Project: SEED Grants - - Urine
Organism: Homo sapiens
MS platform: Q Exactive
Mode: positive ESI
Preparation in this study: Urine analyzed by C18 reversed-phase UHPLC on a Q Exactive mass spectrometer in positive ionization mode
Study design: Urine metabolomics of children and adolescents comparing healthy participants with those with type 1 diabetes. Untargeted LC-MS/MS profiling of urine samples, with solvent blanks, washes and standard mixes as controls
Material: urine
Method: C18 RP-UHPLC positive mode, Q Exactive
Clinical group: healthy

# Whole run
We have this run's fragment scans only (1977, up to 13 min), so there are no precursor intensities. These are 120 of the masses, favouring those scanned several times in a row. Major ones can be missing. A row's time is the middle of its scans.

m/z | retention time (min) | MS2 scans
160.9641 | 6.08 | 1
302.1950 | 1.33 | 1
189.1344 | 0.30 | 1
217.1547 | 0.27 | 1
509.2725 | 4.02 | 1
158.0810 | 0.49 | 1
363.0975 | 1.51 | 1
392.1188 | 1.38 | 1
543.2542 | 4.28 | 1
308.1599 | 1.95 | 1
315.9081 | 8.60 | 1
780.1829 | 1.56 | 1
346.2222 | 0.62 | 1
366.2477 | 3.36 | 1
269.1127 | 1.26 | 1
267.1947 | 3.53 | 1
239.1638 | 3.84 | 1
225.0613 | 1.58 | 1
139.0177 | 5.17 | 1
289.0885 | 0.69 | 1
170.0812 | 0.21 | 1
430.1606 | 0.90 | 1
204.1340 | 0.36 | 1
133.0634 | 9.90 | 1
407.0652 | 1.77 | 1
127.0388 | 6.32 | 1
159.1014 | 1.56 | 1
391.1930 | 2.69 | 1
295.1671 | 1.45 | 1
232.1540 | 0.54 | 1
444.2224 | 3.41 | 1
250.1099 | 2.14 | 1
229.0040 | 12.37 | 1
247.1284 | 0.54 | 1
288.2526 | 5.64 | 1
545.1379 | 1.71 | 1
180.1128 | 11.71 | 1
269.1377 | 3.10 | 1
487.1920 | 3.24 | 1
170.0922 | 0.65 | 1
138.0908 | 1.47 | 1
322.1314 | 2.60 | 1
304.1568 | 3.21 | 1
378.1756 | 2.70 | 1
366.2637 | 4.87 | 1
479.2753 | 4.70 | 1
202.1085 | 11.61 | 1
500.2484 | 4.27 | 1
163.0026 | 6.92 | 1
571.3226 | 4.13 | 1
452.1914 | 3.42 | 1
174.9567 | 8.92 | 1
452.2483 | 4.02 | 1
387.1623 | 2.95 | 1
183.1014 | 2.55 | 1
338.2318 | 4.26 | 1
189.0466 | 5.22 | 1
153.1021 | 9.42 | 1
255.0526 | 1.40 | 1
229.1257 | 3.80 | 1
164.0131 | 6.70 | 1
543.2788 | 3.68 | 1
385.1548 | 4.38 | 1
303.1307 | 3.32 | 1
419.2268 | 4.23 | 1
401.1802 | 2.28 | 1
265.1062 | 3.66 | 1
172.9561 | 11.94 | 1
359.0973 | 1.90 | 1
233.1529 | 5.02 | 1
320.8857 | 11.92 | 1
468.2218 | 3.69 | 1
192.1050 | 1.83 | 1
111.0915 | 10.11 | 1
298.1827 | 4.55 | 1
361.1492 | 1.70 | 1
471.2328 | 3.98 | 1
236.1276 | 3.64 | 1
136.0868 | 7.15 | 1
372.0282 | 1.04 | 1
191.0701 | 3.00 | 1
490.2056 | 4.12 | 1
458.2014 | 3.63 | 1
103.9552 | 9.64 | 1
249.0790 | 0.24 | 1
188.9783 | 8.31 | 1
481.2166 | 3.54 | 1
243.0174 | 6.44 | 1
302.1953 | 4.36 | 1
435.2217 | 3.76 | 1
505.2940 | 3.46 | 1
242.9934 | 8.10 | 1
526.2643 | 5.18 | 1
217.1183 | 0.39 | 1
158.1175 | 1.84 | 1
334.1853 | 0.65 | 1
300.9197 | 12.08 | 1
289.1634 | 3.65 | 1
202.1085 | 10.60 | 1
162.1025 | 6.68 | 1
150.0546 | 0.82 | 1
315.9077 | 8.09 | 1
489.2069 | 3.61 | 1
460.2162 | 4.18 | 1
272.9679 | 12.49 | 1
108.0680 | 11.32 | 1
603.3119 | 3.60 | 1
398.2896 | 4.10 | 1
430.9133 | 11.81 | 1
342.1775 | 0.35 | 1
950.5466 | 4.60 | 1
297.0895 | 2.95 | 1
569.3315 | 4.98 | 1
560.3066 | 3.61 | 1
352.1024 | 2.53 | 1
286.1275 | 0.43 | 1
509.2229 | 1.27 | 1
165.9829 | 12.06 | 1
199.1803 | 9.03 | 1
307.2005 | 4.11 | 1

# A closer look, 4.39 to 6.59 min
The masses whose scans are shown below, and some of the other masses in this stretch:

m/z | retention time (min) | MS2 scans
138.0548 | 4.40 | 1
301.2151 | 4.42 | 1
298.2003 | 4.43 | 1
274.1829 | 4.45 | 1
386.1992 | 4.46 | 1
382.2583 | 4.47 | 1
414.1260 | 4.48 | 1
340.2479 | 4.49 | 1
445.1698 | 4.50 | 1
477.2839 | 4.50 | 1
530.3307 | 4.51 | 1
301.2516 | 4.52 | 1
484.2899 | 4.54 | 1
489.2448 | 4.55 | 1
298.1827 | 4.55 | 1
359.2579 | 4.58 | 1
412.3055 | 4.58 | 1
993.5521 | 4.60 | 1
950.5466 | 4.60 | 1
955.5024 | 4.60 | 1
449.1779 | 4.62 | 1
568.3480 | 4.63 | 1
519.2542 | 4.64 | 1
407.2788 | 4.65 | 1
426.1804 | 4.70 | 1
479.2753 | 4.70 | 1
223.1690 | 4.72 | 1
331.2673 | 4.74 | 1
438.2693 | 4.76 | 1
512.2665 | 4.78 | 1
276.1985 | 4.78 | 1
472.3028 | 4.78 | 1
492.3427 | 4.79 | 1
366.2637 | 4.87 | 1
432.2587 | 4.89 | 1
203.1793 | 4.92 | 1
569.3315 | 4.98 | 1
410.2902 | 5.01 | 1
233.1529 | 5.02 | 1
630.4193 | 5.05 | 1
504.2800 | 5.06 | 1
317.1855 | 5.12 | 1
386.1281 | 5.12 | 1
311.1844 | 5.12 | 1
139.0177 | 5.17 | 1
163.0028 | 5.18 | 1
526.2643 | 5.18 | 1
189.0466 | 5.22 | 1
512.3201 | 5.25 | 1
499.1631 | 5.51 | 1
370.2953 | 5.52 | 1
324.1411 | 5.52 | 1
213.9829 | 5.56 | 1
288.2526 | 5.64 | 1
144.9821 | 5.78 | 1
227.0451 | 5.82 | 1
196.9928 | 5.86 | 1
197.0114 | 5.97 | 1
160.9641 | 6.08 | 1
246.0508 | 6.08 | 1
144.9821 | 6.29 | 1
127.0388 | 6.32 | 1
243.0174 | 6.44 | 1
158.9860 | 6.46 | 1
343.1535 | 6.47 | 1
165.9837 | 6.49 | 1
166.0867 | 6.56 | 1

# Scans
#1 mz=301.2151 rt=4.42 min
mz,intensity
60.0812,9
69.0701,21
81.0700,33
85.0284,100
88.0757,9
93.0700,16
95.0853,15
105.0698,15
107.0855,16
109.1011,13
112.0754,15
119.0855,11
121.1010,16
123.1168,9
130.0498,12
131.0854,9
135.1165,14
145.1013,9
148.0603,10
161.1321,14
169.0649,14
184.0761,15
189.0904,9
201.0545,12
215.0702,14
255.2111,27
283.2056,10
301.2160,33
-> Composition C20H29O2+; not identified further.
Assigned peaks: 301.2160: C20H29O2+ (precursor); 283.2056: C20H27O+ (loss of H2O); 255.2111: C19H27+ (loss of CH2O2); 189.0904: C12H13O2+ (loss of C8H16); 161.1321: C12H17+ (loss of C8H12O2); 145.1013: C11H13+ (loss of C9H16O2); 135.1165: C10H15+ (loss of C10H14O2); 131.0854: C10H11+ (loss of C10H18O2); 123.1168: C9H15+ (loss of C11H14O2); 121.1010: C9H13+ (loss of C11H16O2); 119.0855: C9H11+ (loss of C11H18O2); 109.1011: C8H13+ (loss of C12H16O2); 107.0855: C8H11+ (loss of C12H18O2); 105.0698: C8H9+ (loss of C12H20O2); 95.0853: C7H11+; 93.0700: C7H9+; 85.0284: C4H5O2+; 81.0700: C6H9+; 69.0701: C5H9+

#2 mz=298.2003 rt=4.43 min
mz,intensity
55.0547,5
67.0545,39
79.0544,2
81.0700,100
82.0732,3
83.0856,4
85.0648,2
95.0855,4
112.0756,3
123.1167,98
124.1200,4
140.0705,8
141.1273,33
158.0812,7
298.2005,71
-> Ion C16H28NO4+; neutral C16H27NO4, RDBE 4; structure open.
Assigned peaks: 298.2005: C16H28NO4+ (precursor); 158.0812: C7H12NO3+ (loss of C9H16O); 141.1273: C9H17O+ (loss of C7H11NO3); 140.0705: C7H10NO2+ (loss of C9H18O2); 123.1167: C9H15+ (loss of C7H13NO4); 81.0700: C6H9+; 67.0545: C5H7+; 55.0547: C4H7+

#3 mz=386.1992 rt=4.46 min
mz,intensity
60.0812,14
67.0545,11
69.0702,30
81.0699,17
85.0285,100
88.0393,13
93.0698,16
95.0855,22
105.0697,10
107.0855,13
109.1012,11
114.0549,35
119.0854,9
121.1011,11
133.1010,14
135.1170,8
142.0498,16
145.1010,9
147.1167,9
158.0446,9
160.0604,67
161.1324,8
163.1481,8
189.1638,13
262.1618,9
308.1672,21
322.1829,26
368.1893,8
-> Ion formula probably C19H32NO5S+.
Assigned peaks: 368.1893: C19H30NO4S+ (loss of H2O); 322.1829: C18H28NO2S+ (loss of CH2O2 + H2O); 308.1672: C17H26NO2S+ (loss of C2H6O3); 262.1618: C16H24NS+ (loss of C3H8O5); 189.1638: C14H21+ (loss of C5H11NO5S); 163.1481: C12H19+; 161.1324: C12H17+; 160.0604: C6H10NO4+; 158.0446: C6H8NO4+; 147.1167: C11H15+; 145.1010: C11H13+; 142.0498: C6H8NO3+; 135.1170: C10H15+; 133.1010: C10H13+; 121.1011: C9H13+; 119.0854: C9H11+; 114.0549: C5H8NO2+; 109.1012: C8H13+; 107.0855: C8H11+; 105.0697: C8H9+; 95.0855: C7H11+; 93.0698: C7H9+; 88.0393: C3H6NO2+; 85.0285: C4H5O2+; 81.0699: C6H9+; 69.0702: C5H9+; 67.0545: C5H7+; 60.0812: C3H10N+

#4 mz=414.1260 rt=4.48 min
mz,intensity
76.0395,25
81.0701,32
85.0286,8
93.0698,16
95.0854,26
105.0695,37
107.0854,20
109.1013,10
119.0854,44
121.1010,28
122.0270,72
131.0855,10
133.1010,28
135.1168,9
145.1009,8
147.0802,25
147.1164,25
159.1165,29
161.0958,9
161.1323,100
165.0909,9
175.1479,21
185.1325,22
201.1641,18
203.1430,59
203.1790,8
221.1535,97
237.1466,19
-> Fragments with one fitting formula: 161.1323 C12H17+, 159.1165 C12H15+, 147.1164 C11H15+, 145.1009 C11H13+, 135.1168 C10H15+, 133.1010 C10H13+, 131.0855 C10H11+, 121.1010 C9H13+, 119.0854 C9H11+, 109.1013 C8H13+, 107.0854 C8H11+, 105.0695 C8H9+, 95.0854 C7H11+, 93.0698 C7H9+, 85.0286 C4H5O2+, 81.0701 C6H9+, 76.0395 C2H6NO2+.

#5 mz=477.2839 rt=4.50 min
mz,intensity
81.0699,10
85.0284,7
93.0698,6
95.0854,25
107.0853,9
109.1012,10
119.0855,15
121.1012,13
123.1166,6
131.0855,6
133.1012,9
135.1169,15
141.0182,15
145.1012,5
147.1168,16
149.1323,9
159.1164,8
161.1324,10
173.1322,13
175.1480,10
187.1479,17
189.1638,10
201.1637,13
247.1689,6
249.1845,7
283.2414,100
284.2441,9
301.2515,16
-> Ion formula probably C27H41O7+.
Assigned peaks: 301.2515: C21H33O+ (loss of C6H8O6); 283.2414: C21H31+ (loss of C6H10O7); 249.1845: C16H25O2+; 247.1689: C16H23O2+; 201.1637: C15H21+; 189.1638: C14H21+; 187.1479: C14H19+; 175.1480: C13H19+; 173.1322: C13H17+; 161.1324: C12H17+; 159.1164: C12H15+; 149.1323: C11H17+; 147.1168: C11H15+; 145.1012: C11H13+; 141.0182: C6H5O4+; 135.1169: C10H15+; 133.1012: C10H13+; 131.0855: C10H11+; 123.1166: C9H15+; 121.1012: C9H13+; 119.0855: C9H11+; 109.1012: C8H13+; 107.0853: C8H11+; 95.0854: C7H11+; 93.0698: C7H9+; 85.0284: C4H5O2+; 81.0699: C6H9+

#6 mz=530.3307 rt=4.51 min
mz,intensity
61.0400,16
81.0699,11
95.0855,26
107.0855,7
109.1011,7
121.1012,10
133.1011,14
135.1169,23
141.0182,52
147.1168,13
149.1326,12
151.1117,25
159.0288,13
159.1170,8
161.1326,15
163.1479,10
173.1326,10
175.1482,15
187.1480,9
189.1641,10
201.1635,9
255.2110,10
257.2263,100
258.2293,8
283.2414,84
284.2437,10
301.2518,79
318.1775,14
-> C27H48NO9+; most likely C27H44O9 as [M+NH4]+. No structure assigned.
Candidates for C27H44O9 [M+NH4]+, with the chance of each: Pregnanetriol 3a-O-b-glucuronide, CC(O)C1(O)CCC2C3CCC4CC(OC5OC(C(=O)O)C(O)C(O)C5O)CCC4(C)C3CCC21C 14%; CC12CCC(O)CC1CCC1C2CCC2(C)C(C(CO)OC3OC(C(=O)O)C(O)C(O)C3O)CCC12 4%; other 82%
Assigned peaks: 301.2518: C21H33O+; 283.2414: C21H31+; 257.2263: C19H29+; 255.2110: C19H27+; 201.1635: C15H21+; 189.1641: C14H21+; 187.1480: C14H19+; 175.1482: C13H19+; 173.1326: C13H17+; 163.1479: C12H19+; 161.1326: C12H17+; 159.1170: C12H15+; 159.0288: C6H7O5+; 151.1117: C10H15O+; 149.1326: C11H17+; 147.1168: C11H15+; 141.0182: C6H5O4+; 135.1169: C10H15+; 133.1011: C10H13+; 121.1012: C9H13+; 109.1011: C8H13+; 107.0855: C8H11+; 95.0855: C7H11+; 81.0699: C6H9+

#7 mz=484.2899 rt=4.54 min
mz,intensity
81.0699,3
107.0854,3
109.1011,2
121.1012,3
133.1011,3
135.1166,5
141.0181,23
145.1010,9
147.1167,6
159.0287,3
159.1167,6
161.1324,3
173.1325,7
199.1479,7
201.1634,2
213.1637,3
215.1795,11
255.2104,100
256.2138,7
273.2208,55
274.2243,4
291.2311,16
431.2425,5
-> Likely Androsterone glucuronide, CC12CCC3C(CCC4CC(OC5OC(C(=O)O)C(O)C(O)C5O)CCC43C)C1CCC2=O or a close isomer (C25H38O8, [M+NH4]+).
Assigned peaks: 431.2425: C25H35O6+ (loss of 2 H2O + NH3); 291.2311: C19H31O2+ (loss of C6H11NO6); 273.2208: C19H29O+; 255.2104: C19H27+; 215.1795: C16H23+; 199.1479: C15H19+; 173.1325: C13H17+; 159.1167: C12H15+; 147.1167: C11H15+; 145.1010: C11H13+; 141.0181: C6H5O4+; 135.1166: C10H15+

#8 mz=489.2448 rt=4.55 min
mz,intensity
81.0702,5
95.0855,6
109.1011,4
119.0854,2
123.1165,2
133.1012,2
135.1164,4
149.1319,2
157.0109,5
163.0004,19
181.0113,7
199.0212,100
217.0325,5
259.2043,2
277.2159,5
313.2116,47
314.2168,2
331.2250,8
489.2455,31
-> Elutes with scan 7, and the two masses fit one molecule, C25H38O8, as [M+NH4]+ there and [M+Na]+ here. That would make the ion C25H38NaO8+.
Assigned peaks: 489.2455: C25H38NaO8+ (precursor); 331.2250: C19H32NaO3+ (loss of C6H6O5); 277.2159: C18H29O2+; 217.0325: C6H10NaO7+; 199.0212: C6H8NaO6+; 181.0113: C6H6NaO5+; 163.0004: C6H4NaO4+; 157.0109: C4H6NaO5+; 135.1164: C10H15+; 95.0855: C7H11+; 81.0702: C6H9+

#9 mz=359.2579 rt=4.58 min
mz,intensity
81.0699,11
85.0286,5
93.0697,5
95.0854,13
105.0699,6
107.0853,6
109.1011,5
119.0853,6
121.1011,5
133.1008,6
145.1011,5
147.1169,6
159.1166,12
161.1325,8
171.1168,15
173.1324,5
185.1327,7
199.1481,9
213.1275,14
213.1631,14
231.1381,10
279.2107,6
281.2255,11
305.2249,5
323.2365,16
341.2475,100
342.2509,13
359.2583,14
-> Composition C23H35O3+; not identified further.
Assigned peaks: 359.2583: C23H35O3+ (precursor); 341.2475: C23H33O2+ (loss of H2O); 323.2365: C23H31O+ (loss of 2 H2O); 281.2255: C21H29+ (loss of C2H6O3); 279.2107: C21H27+; 231.1381: C15H19O2+ (loss of C8H16O); 213.1631: C16H21+ (loss of C7H14O3); 213.1275: C15H17O+ (loss of C8H18O2); 199.1481: C15H19+ (loss of C8H16O3); 185.1327: C14H17+ (loss of C9H18O3); 173.1324: C13H17+ (loss of C10H18O3); 171.1168: C13H15+ (loss of C10H20O3); 161.1325: C12H17+ (loss of C11H18O3); 159.1166: C12H15+; 147.1169: C11H15+; 145.1011: C11H13+; 133.1008: C10H13+; 121.1011: C9H13+; 119.0853: C9H11+; 109.1011: C8H13+; 107.0853: C8H11+; 105.0699: C8H9+; 95.0854: C7H11+; 93.0697: C7H9+; 85.0286: C4H5O2+; 81.0699: C6H9+

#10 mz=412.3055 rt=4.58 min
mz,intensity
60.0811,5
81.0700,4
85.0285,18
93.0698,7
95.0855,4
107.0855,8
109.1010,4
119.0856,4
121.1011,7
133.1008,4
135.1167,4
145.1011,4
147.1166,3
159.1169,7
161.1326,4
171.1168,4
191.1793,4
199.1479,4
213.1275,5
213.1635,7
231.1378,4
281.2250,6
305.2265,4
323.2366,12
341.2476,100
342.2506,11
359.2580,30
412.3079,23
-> Tentatively Norcholic acid, CC(CC(=O)O)C1CCC2C3C(O)CC4CC(O)CCC4(C)C3CC(O)C12C (C23H38O5, [M+NH4]+).
Candidates for C23H38O5 [M+NH4]+, with the chance of each: Norcholic acid, CC(CC(=O)O)C1CCC2C3C(O)CC4CC(O)CCC4(C)C3CC(O)C12C 53%; CC(CCC(=O)O)C1CCC2C1C(O)CC1C2C(O)CC2CC(O)CCC21C 8%; CC(CCC(=O)O)C1CCC2C3C(O)CC4CC(O)CCC4C3CC(O)C12C 5%; Noravicholic acid, CC(CC(=O)O)C1C(O)CC2C3C(O)CC4CC(O)CCC4(C)C3CCC21C 4%; CC(CCC(=O)O)C1C(O)CC2C1CCC1C2C(O)CC2CC(O)CCC21C 4%; other 26%
Assigned peaks: 412.3079: C23H42NO5+ (precursor); 359.2580: C23H35O3+ (loss of 2 H2O + NH3); 341.2476: C23H33O2+; 323.2366: C23H31O+; 213.1635: C16H21+; 213.1275: C15H17O+; 191.1793: C14H23+; 161.1326: C12H17+; 159.1169: C12H15+; 135.1167: C10H15+; 121.1011: C9H13+; 107.0855: C8H11+; 93.0698: C7H9+; 85.0285: C4H5O2+; 81.0700: C6H9+

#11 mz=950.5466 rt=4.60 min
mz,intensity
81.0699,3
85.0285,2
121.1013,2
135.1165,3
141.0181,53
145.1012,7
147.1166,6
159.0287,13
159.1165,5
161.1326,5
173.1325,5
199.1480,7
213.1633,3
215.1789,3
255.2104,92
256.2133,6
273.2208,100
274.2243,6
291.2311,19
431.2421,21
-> Elutes with scan 7, and together they fit one molecule, C25H38O8, as [M+NH4]+ there and [2M+NH4]+ here. Tentatively Androsterone glucuronide, CC12CCC3C(CCC4CC(OC5OC(C(=O)O)C(O)C(O)C5O)CCC43C)C1CCC2=O or a related isomer (C25H38O8, [2M+NH4]+). Another ion of the same compound would help confirm this.
Assigned peaks: 431.2421: C25H35O6+; 291.2311: C19H31O2+; 273.2208: C19H29O+; 255.2104: C19H27+; 199.1480: C15H19+; 173.1325: C13H17+; 161.1326: C12H17+; 159.1165: C12H15+; 159.0287: C6H7O5+; 147.1166: C11H15+; 145.1012: C11H13+; 141.0181: C6H5O4+

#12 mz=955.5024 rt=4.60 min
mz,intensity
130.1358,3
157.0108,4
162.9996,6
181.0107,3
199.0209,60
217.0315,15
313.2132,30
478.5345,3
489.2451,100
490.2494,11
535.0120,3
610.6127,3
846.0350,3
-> Comes out with scan 7, and together they fit one molecule, C25H38O8, as [M+NH4]+ there and [2M+Na]+ here. That would make the ion C50H76NaO16+.
Assigned peaks: 489.2451: C25H38NaO8+; 313.2132: C19H30NaO2+; 217.0315: C6H10NaO7+; 199.0209: C6H8NaO6+; 162.9996: C6H4NaO4+; 157.0108: C4H6NaO5+

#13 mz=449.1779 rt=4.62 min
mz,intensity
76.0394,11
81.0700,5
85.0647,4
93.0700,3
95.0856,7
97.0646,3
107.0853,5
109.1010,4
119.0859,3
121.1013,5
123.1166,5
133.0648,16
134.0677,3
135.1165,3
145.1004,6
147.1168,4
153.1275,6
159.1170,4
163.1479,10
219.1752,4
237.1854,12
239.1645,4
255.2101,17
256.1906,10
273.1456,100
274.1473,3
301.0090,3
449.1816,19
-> C21H30NaO9+; most likely C21H30O9 as [M+Na]+. No structure assigned.
Assigned peaks: 449.1816: C21H30NaO9+ (precursor); 273.1456: C15H22NaO3+ (loss of C6H8O6); 237.1854: C15H25O2+; 163.1479: C12H19+; 153.1275: C10H17O+; 145.1004: C11H13+; 133.0648: C9H9O+; 123.1166: C9H15+; 121.1013: C9H13+; 107.0853: C8H11+; 95.0856: C7H11+; 85.0647: C5H9O+; 81.0700: C6H9+

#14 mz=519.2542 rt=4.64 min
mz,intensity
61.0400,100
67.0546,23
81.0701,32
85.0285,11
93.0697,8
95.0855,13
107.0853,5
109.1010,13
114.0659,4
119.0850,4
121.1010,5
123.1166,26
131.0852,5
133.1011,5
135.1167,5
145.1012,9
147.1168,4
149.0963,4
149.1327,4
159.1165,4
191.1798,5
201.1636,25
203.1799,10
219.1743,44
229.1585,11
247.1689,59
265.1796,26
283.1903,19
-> Formula candidates: C23H39N2O11+ 0.54. Under C23H39N2O11+: assigned product ions: 283.1903 C16H27O4+, 265.1796 C16H25O3+, 247.1689 C16H23O2+, 229.1585 C16H21O+, 219.1743 C15H23O+, 203.1799 C15H23+, 201.1636 C15H21+, 191.1798 C14H23+, 149.1327 C11H17+, 145.1012 C11H13+, 135.1167 C10H15+, 133.1011 C10H13+, 131.0852 C10H11+, 123.1166 C9H15+, 121.1010 C9H13+, 109.1010 C8H13+, 107.0853 C8H11+, 95.0855 C7H11+, 93.0697 C7H9+, 85.0285 C4H5O2+, 81.0701 C6H9+, 67.0546 C5H7+.

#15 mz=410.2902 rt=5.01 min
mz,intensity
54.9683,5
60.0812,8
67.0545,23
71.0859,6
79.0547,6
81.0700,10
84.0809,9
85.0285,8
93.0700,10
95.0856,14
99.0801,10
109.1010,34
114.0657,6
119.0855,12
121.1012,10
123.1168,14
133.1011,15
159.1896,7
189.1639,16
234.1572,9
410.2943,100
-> Formula candidates: C23H40NO5+ 0.80. Under C23H40NO5+: fragments: 189.1639 C14H21+, 133.1011 C10H13+, 123.1168 C9H15+, 121.1012 C9H13+, 119.0855 C9H11+, 109.1010 C8H13+, 99.0801 C6H11O+, 95.0856 C7H11+, 93.0700 C7H9+, 85.0285 C4H5O2+, 84.0809 C5H10N+, 81.0700 C6H9+, 79.0547 C6H7+, 71.0859 C5H11+, 67.0545 C5H7+, 60.0812 C3H10N+.

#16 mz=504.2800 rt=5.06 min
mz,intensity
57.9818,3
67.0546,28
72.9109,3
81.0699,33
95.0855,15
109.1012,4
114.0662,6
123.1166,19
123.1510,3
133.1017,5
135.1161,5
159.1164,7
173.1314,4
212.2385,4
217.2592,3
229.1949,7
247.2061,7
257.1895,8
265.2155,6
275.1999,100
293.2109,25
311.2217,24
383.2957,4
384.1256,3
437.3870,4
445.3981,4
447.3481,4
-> C24H42NO10+; most likely C24H38O10 as [M+NH4]+. No structure assigned.
Assigned peaks: 311.2217: C18H31O4+ (loss of C6H11NO6); 293.2109: C18H29O3+; 275.1999: C18H27O2+; 265.2155: C17H29O2+; 257.1895: C18H25O+; 247.2061: C17H27O+; 229.1949: C17H25+; 159.1164: C12H15+; 135.1161: C10H15+; 133.1017: C10H13+; 123.1166: C9H15+; 95.0855: C7H11+; 81.0699: C6H9+; 67.0546: C5H7+

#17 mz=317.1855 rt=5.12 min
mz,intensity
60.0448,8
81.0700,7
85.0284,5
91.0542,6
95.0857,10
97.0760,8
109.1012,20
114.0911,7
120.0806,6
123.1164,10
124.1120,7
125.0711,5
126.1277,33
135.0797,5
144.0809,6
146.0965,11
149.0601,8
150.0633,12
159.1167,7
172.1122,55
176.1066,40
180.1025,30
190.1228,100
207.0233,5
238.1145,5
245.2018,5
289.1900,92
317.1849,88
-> C18H25N2O3+; most likely C18H24N2O3 as [M+H]+. No structure assigned.
Assigned peaks: 317.1849: C18H25N2O3+ (precursor); 289.1900: C17H25N2O2+ (loss of CO); 245.2018: C16H25N2+ (loss of C2O3); 190.1228: C12H16NO+ (loss of C6H9NO2); 180.1025: C10H14NO2+ (loss of C8H11NO); 176.1066: C11H14NO+ (loss of C7H11NO2); 172.1122: C12H14N+ (loss of C6H11NO3); 159.1167: C12H15+ (loss of C6H10N2O3); 149.0601: C9H9O2+ (loss of C9H16N2O); 146.0965: C10H12N+ (loss of C8H13NO3); 144.0809: C10H10N+ (loss of C8H15NO3); 135.0797: C9H11O+ (loss of C9H14N2O2); 126.1277: C8H16N+ (loss of C10H9NO3); 125.0711: C6H9N2O+ (loss of C12H16O2); 124.1120: C8H14N+ (loss of C10H11NO3); 123.1164: C9H15+ (loss of C9H10N2O3); 120.0806: C8H10N+ (loss of C10H15NO3); 114.0911: C6H12NO+; 109.1012: C8H13+; 97.0760: C5H9N2+; 95.0857: C7H11+; 91.0542: C7H7+; 85.0284: C4H5O2+; 81.0700: C6H9+; 60.0448: C2H6NO+

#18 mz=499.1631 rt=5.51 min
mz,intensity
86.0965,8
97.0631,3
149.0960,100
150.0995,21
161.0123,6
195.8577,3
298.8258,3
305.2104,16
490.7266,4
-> Fragments with one fitting formula: 149.0960 C10H13O+, 86.0965 C5H12N+.

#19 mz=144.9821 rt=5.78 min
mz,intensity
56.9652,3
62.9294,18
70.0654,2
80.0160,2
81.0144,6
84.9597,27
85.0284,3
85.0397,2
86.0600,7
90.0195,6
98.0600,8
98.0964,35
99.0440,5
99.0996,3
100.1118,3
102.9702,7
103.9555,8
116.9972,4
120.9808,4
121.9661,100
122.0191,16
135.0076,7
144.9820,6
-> Reads as inorganic or metal-containing ion.

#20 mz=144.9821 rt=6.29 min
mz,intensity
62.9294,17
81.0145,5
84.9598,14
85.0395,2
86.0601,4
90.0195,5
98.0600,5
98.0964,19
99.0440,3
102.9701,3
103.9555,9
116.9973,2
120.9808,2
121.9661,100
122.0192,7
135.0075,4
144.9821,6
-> Reads as inorganic or metal-containing ion.

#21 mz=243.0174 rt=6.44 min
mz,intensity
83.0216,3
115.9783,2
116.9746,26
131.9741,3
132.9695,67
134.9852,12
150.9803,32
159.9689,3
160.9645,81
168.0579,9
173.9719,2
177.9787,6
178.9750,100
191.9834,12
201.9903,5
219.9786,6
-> Reads as inorganic or metal-containing ion.

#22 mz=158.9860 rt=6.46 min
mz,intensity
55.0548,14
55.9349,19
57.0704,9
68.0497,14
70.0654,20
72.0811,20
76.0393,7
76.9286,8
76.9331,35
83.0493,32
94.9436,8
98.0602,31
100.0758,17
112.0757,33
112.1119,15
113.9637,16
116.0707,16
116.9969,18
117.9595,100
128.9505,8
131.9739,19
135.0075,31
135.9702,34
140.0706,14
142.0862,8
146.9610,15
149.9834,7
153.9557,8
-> Reads as inorganic or metal-containing ion. This scan alone may not settle the call.

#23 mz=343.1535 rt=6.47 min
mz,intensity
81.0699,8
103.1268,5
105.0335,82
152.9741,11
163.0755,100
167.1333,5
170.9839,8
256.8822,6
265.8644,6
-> Tentatively Di(propylene glycol) dibenzoate, CC(COCC(C)OC(=O)c1ccccc1)OC(=O)c1ccccc1 (C20H22O5, [M+H]+). Class: Benzene and substituted derivatives.
Candidates for C20H22O5 [M+H]+, with the chance of each: Di(propylene glycol) dibenzoate, CC(COCC(C)OC(=O)c1ccccc1)OC(=O)c1ccccc1 51%; 2-(2-benzoyloxypropoxy)propyl benzoate, CC(COC(=O)c1ccccc1)OCC(C)OC(=O)c1ccccc1 22%; 3-(3-benzoyloxypropoxy)propyl benzoate, O=C(OCCCOCCCOC(=O)c1ccccc1)c1ccccc1 12%; 2-(1-benzoyloxypropan-2-yloxy)propyl benzoate, CC(COC(=O)c1ccccc1)OC(C)COC(=O)c1ccccc1 6%; other 9%
Assigned peaks: 163.0755: C10H11O2+ (loss of C10H12O3); 105.0335: C7H5O+; 81.0699: C6H9+

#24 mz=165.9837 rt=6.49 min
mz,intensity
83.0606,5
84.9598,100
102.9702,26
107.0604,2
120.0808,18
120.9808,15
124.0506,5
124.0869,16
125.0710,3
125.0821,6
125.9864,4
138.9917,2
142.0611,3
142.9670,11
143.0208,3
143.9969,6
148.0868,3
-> Unassigned.

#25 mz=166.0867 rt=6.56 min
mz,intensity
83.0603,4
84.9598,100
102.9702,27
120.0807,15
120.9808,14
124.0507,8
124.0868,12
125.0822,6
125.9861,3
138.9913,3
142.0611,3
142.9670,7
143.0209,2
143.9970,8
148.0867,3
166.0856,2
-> Composition C9H12NO2+; not identified further. Some main peaks are unassigned, so the spectrum may be mixed.

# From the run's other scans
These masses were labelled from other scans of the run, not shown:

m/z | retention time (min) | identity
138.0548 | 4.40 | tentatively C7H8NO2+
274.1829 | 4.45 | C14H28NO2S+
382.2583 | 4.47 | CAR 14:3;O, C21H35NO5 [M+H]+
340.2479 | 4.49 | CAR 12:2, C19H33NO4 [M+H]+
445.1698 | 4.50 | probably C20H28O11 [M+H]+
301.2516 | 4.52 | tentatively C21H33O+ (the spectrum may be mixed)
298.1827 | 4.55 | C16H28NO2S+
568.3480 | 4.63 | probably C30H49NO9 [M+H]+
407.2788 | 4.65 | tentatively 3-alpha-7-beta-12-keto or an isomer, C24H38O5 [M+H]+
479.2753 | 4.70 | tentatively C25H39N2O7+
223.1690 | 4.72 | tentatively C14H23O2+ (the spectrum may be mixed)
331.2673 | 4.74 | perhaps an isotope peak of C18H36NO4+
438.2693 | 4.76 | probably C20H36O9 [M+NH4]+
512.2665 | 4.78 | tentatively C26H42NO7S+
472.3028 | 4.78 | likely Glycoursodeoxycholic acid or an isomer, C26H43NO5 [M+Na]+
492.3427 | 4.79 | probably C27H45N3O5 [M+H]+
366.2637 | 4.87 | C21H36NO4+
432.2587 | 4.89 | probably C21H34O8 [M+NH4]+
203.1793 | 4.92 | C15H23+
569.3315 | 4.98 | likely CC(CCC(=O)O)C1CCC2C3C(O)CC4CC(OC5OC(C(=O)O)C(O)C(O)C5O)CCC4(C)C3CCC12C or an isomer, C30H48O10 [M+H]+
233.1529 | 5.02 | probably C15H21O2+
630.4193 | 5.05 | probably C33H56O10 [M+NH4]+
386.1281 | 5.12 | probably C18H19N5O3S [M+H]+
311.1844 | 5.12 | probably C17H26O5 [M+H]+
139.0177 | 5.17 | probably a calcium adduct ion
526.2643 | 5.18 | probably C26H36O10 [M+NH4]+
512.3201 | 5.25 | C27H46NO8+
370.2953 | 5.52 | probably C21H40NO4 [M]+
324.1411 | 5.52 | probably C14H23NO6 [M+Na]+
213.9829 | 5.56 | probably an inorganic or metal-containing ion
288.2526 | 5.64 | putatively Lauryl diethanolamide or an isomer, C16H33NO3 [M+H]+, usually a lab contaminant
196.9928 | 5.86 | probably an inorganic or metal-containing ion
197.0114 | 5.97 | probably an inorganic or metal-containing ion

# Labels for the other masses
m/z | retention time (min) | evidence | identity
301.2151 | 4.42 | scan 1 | C20H29O2+
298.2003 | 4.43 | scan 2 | C16H28NO4+
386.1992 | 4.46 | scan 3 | tentatively C19H32NO5S+
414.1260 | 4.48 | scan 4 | not assigned
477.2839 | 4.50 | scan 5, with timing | probably [M+H-2H2O]+ of the molecule that gives 530.3307 (C27H44O9)
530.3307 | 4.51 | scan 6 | probably C27H44O9 [M+NH4]+
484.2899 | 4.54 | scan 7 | likely Androsterone glucuronide or an isomer, C25H38O8 [M+NH4]+
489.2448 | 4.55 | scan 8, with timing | probably [M+Na]+ of the molecule that gives 484.2899 (likely Androsterone glucuronide or an isomer)
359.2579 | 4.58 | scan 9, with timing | probably [M+H-2H2O]+ of the molecule that gives 412.3055 (tentatively Norcholic acid)
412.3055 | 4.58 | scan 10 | tentatively Norcholic acid, C23H38O5 [M+NH4]+
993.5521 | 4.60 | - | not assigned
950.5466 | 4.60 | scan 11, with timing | probably [2M+NH4]+ of the molecule that gives 484.2899 (likely Androsterone glucuronide or an isomer)
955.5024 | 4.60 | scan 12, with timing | probably [2M+Na]+ of the molecule that gives 484.2899 (likely Androsterone glucuronide or an isomer)
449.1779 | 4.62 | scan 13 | probably C21H30O9 [M+Na]+
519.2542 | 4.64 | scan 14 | not assigned
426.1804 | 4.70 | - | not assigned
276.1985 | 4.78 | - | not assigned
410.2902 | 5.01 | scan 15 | not assigned
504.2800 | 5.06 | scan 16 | probably C24H38O10 [M+NH4]+
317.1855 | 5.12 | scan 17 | probably C18H24N2O3 [M+H]+
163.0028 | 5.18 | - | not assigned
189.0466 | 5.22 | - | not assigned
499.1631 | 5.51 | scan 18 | not assigned
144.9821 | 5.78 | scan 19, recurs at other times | probably an inorganic or metal-containing ion (perhaps background, or a peak's tail)
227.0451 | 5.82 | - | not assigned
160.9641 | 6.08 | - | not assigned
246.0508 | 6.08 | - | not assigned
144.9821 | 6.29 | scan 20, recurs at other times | probably an inorganic or metal-containing ion (perhaps background, or a peak's tail)
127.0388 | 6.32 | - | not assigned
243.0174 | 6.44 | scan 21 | probably an inorganic or metal-containing ion
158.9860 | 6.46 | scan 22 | probably an inorganic or metal-containing ion
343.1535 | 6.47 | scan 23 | tentatively Di(propylene glycol) dibenzoate, C20H22O5 [M+H]+, usually a lab contaminant
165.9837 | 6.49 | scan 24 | not assigned
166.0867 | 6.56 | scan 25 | probably C9H12NO2+ (the spectrum may be mixed)

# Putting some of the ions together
- At 4.51 min, 2 masses probably come from one molecule, C27H44O9: 530.3307 [M+NH4]+ and 477.2839 [M+H-2H2O]+.
- At 4.54 min, 4 masses probably come from one molecule, likely Androsterone glucuronide or an isomer (C25H38O8): 484.2899 [M+NH4]+, 489.2448 [M+Na]+, 955.5024 [2M+Na]+ and 950.5466 [2M+NH4]+.
- At 4.58 min, 2 masses probably come from one molecule, tentatively Norcholic acid (C23H38O5): 412.3055 [M+NH4]+ and 359.2579 [M+H-2H2O]+.